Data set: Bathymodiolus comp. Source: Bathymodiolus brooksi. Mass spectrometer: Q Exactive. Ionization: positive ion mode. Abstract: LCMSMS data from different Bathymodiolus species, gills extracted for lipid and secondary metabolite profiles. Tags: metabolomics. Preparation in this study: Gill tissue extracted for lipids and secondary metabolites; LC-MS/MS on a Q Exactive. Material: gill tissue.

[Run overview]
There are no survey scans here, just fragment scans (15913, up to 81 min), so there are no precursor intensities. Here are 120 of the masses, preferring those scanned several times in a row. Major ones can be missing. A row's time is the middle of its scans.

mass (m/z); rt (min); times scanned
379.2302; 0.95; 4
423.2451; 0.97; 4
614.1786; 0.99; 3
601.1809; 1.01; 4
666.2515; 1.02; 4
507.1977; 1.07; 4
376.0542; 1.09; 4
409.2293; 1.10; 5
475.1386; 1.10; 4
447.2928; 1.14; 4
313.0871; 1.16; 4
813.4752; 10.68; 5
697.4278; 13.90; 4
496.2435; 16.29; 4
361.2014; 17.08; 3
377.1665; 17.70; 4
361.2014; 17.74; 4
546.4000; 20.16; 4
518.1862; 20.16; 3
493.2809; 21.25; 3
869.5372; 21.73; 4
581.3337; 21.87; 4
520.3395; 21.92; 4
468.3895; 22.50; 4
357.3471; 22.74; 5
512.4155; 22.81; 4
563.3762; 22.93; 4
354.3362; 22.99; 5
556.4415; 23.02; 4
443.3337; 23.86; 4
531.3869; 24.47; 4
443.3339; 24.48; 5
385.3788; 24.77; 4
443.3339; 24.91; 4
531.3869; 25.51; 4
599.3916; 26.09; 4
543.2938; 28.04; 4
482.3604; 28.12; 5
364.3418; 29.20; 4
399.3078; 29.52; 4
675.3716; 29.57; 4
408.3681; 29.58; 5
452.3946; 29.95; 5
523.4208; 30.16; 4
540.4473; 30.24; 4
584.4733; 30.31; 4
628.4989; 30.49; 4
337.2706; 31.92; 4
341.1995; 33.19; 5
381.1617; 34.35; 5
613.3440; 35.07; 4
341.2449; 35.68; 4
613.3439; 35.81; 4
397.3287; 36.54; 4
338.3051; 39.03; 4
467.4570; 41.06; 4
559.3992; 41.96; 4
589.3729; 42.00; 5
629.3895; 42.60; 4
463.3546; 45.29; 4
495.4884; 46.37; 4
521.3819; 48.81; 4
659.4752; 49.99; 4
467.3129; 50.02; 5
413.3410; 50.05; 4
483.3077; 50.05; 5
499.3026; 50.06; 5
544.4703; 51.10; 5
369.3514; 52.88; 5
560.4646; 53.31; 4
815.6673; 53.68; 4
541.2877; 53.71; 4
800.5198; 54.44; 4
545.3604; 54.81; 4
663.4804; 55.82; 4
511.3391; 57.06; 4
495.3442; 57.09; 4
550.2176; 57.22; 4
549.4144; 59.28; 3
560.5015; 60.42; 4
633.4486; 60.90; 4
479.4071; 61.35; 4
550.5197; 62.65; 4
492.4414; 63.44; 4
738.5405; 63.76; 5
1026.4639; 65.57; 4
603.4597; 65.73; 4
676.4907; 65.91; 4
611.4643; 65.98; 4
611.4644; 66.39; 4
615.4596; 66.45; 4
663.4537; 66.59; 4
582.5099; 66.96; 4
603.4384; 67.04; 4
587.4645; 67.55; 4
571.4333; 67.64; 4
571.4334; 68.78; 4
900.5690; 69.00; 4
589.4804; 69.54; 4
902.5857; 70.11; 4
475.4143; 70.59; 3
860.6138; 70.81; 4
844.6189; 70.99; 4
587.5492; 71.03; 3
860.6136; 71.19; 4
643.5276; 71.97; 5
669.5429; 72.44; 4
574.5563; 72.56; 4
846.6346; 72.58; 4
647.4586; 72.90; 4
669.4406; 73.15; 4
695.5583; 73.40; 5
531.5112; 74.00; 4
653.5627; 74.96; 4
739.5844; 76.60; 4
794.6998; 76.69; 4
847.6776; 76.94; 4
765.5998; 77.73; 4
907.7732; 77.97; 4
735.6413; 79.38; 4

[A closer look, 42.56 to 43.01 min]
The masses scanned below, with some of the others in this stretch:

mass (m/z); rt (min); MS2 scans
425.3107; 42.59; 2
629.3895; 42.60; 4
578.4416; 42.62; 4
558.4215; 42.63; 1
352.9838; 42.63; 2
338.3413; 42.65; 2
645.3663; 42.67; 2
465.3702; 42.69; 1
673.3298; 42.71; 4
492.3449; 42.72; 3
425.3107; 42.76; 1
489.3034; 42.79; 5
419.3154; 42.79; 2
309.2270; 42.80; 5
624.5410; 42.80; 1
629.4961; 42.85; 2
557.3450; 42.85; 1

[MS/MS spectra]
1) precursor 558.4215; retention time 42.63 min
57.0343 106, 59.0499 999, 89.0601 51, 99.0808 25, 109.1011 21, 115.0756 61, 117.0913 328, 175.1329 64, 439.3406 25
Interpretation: Assigned product ions: 175.1329 C9H19O3+, 117.0913 C6H13O2+, 59.0499 C3H7O+, 57.0343 C3H5O+. [M+NH4]+ of C27H56O10; best candidate, uncertain: PPG (9), CC(O)COC(C)COC(C)COC(C)COC(C)COC(C)COC(C)COC(C)COC(C)CO. (p = 0.58).
Candidates for C27H56O10 [M+NH4]+, with the chance of each: PPG (9), CC(O)COC(C)COC(C)COC(C)COC(C)COC(C)COC(C)COC(C)COC(C)CO: 58%; none of these: 42%

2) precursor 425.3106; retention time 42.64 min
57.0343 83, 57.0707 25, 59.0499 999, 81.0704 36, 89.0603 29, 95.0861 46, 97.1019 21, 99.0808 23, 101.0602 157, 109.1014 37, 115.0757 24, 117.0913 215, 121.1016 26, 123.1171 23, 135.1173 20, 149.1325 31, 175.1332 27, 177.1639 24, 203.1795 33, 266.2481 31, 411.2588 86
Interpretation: [M+H]+ of C21H44O8; probably PPG (7), CC(O)COC(C)COC(C)COC(C)COC(C)COC(C)COC(C)CO or a near isomer. (p = 0.83).
Candidates for C21H44O8 [M+H]+, with the chance of each: PPG (7), CC(O)COC(C)COC(C)COC(C)COC(C)COC(C)COC(C)CO: 32%; CC(O)COCC(C)OCC(C)OCC(C)OCC(C)OCC(C)OCC(C)O: 6%; none of these: 62%

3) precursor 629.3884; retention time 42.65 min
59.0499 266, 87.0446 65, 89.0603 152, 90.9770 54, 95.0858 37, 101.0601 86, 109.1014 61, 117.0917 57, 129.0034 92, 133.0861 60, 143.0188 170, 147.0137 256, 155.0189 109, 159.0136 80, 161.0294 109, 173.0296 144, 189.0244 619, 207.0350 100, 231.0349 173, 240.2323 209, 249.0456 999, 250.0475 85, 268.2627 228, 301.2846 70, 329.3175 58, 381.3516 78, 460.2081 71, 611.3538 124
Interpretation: Small ions: 133.0861 C6H13O3+, 109.1014 C8H13+, 101.0601 C5H9O2+, 89.0603 C4H9O2+, 87.0446 C4H7O2+. Often a marker: 89.0603 (polyethylene glycol unit); isomers are possible.

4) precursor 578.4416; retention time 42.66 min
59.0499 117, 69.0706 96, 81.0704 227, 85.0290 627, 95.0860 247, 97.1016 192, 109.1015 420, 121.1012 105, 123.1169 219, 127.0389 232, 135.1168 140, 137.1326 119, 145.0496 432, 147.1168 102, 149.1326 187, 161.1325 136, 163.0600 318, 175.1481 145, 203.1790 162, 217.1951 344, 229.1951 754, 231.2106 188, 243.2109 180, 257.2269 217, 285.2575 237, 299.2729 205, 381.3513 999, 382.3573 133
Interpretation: Assigned ions: 229.1951 C17H25+, 85.0290 C4H5O2+. Ion C34H60NO6+, likely [M+NH4]+ of C34H56O6; structure open. (p = 0.99)

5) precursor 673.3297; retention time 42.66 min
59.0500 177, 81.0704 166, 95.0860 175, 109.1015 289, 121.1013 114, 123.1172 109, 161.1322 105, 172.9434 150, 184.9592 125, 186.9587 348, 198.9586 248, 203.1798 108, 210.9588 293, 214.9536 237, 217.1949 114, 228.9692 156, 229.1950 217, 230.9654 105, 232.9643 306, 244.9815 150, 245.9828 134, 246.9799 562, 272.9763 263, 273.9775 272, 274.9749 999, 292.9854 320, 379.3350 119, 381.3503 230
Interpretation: Small ions: 123.1172 C9H15+, 121.1013 C9H13+, 109.1015 C8H13+, 95.0860 C7H11+, 81.0704 C6H9+.

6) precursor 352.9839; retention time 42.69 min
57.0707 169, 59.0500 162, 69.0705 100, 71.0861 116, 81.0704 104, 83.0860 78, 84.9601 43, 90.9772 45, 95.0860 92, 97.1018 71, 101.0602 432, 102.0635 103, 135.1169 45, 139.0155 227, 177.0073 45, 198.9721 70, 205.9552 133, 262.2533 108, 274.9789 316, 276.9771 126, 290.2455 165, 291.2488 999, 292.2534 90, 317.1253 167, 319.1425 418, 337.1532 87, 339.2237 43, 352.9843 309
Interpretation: Small ions: 101.0602 C5H9O2+, 95.0860 C7H11+, 81.0704 C6H9+, 71.0861 C5H11+, 69.0705 C5H9+.

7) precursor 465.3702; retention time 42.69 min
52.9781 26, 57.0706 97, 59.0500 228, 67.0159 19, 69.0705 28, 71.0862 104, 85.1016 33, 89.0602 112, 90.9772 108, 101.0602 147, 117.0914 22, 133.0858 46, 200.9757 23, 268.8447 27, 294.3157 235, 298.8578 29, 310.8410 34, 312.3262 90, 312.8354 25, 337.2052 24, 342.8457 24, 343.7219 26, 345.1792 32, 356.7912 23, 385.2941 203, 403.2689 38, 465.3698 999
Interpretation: Small ions: 101.0602 C5H9O2+, 89.0602 C4H9O2+, 85.1016 C6H13+, 71.0862 C5H11+, 69.0705 C5H9+. Often a marker: 89.0602 (polyethylene glycol unit); isomers are possible.

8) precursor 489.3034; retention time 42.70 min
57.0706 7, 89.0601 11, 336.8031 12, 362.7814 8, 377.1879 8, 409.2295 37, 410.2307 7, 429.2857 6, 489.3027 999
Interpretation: Best ion formula, uncertain: C23H46NaO9+. Another ion of the same compound would help confirm this.

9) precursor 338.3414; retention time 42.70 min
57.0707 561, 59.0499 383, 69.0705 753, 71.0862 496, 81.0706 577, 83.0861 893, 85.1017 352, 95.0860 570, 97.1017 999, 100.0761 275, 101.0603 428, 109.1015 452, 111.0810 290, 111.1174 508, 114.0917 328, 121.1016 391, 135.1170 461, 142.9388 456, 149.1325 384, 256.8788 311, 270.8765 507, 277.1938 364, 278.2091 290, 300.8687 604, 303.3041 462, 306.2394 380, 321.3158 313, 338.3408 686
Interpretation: Tentative formulas, best first: C22H44NO+, score 0.77. If right, neutral C22H43NO, [M+H]+. If C22H44NO+: fragments: 97.1017 C7H13+, 83.0861 C6H11+. Neutral losses: NH3 to 321.3158.

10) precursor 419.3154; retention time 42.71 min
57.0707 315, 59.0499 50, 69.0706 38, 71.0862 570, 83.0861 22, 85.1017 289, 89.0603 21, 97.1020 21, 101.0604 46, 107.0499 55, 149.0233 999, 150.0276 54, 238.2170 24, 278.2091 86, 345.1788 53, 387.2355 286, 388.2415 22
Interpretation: Small ions: 149.0233 C8H5O3+, 107.0499 C7H7O+, 85.1017 C6H13+, 71.0862 C5H11+. Often a marker: 149.0233 (phthalate); isomers are possible.

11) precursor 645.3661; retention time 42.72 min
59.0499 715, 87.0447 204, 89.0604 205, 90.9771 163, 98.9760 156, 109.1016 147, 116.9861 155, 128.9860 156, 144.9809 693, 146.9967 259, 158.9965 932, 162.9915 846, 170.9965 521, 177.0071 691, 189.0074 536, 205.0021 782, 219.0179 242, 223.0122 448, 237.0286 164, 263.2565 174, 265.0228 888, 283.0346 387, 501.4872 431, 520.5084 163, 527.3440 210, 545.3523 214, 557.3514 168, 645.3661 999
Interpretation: Small ions: 109.1016 C8H13+, 89.0604 C4H9O2+, 87.0447 C4H7O2+. Often a marker: 89.0604 (polyethylene glycol unit); isomers are possible.

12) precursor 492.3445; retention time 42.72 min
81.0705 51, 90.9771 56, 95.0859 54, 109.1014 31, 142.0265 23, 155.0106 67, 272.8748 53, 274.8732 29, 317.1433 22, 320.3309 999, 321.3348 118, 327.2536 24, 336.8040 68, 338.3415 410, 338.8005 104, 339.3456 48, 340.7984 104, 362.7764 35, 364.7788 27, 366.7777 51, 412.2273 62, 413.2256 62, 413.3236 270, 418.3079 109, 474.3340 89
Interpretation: Assigned product ions: 155.0106 C3H8O5P+, 95.0859 C7H11+, 81.0705 C6H9+. The ion is C25H51NO6P+.

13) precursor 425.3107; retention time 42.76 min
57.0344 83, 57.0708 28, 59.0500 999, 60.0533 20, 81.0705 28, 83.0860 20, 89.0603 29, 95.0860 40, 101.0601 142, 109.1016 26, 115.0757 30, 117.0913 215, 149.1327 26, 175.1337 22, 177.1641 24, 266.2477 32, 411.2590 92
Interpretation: Fragment formulas: 117.0913 C6H13O2+, 101.0601 C5H9O2+, 59.0500 C3H7O+, 57.0344 C3H5O+. [M+H]+ of C21H44O8; probably PPG (7), CC(O)COC(C)COC(C)COC(C)COC(C)COC(C)COC(C)CO or a near isomer. (p = 0.84).
Candidates for C21H44O8 [M+H]+, with the chance of each: PPG (7), CC(O)COC(C)COC(C)COC(C)COC(C)COC(C)COC(C)CO: 32%; CC(O)COCC(C)OCC(C)OCC(C)OCC(C)OCC(C)OCC(C)O: 6%; none of these: 62%

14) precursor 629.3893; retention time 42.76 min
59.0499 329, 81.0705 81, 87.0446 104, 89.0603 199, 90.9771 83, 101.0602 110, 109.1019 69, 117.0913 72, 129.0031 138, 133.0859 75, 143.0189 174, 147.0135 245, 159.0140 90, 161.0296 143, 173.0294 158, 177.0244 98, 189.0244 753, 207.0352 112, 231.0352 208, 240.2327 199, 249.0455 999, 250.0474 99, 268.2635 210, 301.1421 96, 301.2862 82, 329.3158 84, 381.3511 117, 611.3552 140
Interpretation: Small ions: 133.0859 C6H13O3+, 101.0602 C5H9O2+, 89.0603 C4H9O2+, 87.0446 C4H7O2+, 81.0705 C6H9+. Often a marker: 89.0603 (polyethylene glycol unit); isomers are possible.

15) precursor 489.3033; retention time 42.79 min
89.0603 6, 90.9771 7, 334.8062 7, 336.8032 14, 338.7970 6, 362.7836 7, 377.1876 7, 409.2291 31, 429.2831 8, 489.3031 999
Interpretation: Best ion formula, uncertain: C23H46NaO9+. Another ion of the same compound would help confirm this.

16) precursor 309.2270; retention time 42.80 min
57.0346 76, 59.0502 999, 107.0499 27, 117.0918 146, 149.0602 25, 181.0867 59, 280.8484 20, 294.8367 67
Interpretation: Best ion formula, uncertain: C15H33O6+. The call may need more than this one scan. (p = 0.76)

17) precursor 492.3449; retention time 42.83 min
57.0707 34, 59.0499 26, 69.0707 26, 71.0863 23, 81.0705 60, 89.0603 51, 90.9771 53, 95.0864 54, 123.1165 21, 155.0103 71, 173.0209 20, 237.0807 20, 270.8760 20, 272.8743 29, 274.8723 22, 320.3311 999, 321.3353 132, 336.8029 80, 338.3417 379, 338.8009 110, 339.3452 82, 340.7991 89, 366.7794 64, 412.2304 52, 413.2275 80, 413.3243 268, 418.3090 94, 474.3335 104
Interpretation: Fragment formulas: 418.3090 C22H45NO4P+, 155.0103 C3H8O5P+, 95.0864 C7H11+, 81.0705 C6H9+. The ion is C25H51NO6P+.

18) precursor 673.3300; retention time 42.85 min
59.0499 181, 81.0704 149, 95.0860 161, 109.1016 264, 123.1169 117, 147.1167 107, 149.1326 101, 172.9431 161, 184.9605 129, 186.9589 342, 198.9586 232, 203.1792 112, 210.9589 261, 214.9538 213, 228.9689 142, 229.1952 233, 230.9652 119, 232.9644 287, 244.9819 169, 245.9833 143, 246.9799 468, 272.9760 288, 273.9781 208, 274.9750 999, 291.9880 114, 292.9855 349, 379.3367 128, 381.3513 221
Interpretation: Small ions: 149.1326 C11H17+, 123.1169 C9H15+, 109.1016 C8H13+, 95.0860 C7H11+, 81.0704 C6H9+.

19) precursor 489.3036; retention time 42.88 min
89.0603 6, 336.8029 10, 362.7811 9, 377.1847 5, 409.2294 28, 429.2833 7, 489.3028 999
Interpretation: Best ion formula, uncertain: C23H46NaO9+. Another ion of the same compound would help confirm this.

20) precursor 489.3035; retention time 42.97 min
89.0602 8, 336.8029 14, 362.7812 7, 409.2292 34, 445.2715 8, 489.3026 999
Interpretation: Best ion formula, uncertain: C23H46NaO9+. Another ion of the same compound would help confirm this.

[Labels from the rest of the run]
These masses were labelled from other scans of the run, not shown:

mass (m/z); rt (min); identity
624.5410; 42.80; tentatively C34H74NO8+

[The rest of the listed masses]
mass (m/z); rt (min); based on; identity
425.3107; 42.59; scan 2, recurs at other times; likely PPG (7) or an isomer, C21H44O8 [M+H]+, usually a lab contaminant (perhaps background, or a peak's tail)
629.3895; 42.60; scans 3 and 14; not assigned
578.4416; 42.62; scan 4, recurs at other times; probably C34H56O6 [M+NH4]+ (perhaps background, or a peak's tail)
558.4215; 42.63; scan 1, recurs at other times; tentatively PPG (9), C27H56O10 [M+NH4]+, usually a lab contaminant (perhaps background, or a peak's tail)
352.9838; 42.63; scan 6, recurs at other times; not assigned (perhaps background, or a peak's tail)
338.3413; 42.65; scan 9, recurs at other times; not assigned (perhaps background, or a peak's tail)
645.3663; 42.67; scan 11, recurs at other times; not assigned (perhaps background, or a peak's tail)
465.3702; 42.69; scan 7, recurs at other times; not assigned (perhaps background, or a peak's tail)
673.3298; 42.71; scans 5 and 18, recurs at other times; not assigned (perhaps background, or a peak's tail)
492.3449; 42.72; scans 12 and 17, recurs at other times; probably C25H51NO6P+ (perhaps background, or a peak's tail)
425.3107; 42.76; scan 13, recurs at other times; likely PPG (7) or an isomer, C21H44O8 [M+H]+, usually a lab contaminant (perhaps background, or a peak's tail)
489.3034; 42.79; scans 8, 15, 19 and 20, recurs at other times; tentatively C23H46NaO9+ (perhaps background, or a peak's tail)
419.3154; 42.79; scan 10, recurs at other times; not assigned (perhaps background, or a peak's tail)
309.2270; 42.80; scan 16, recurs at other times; tentatively C15H33O6+ (perhaps background, or a peak's tail)
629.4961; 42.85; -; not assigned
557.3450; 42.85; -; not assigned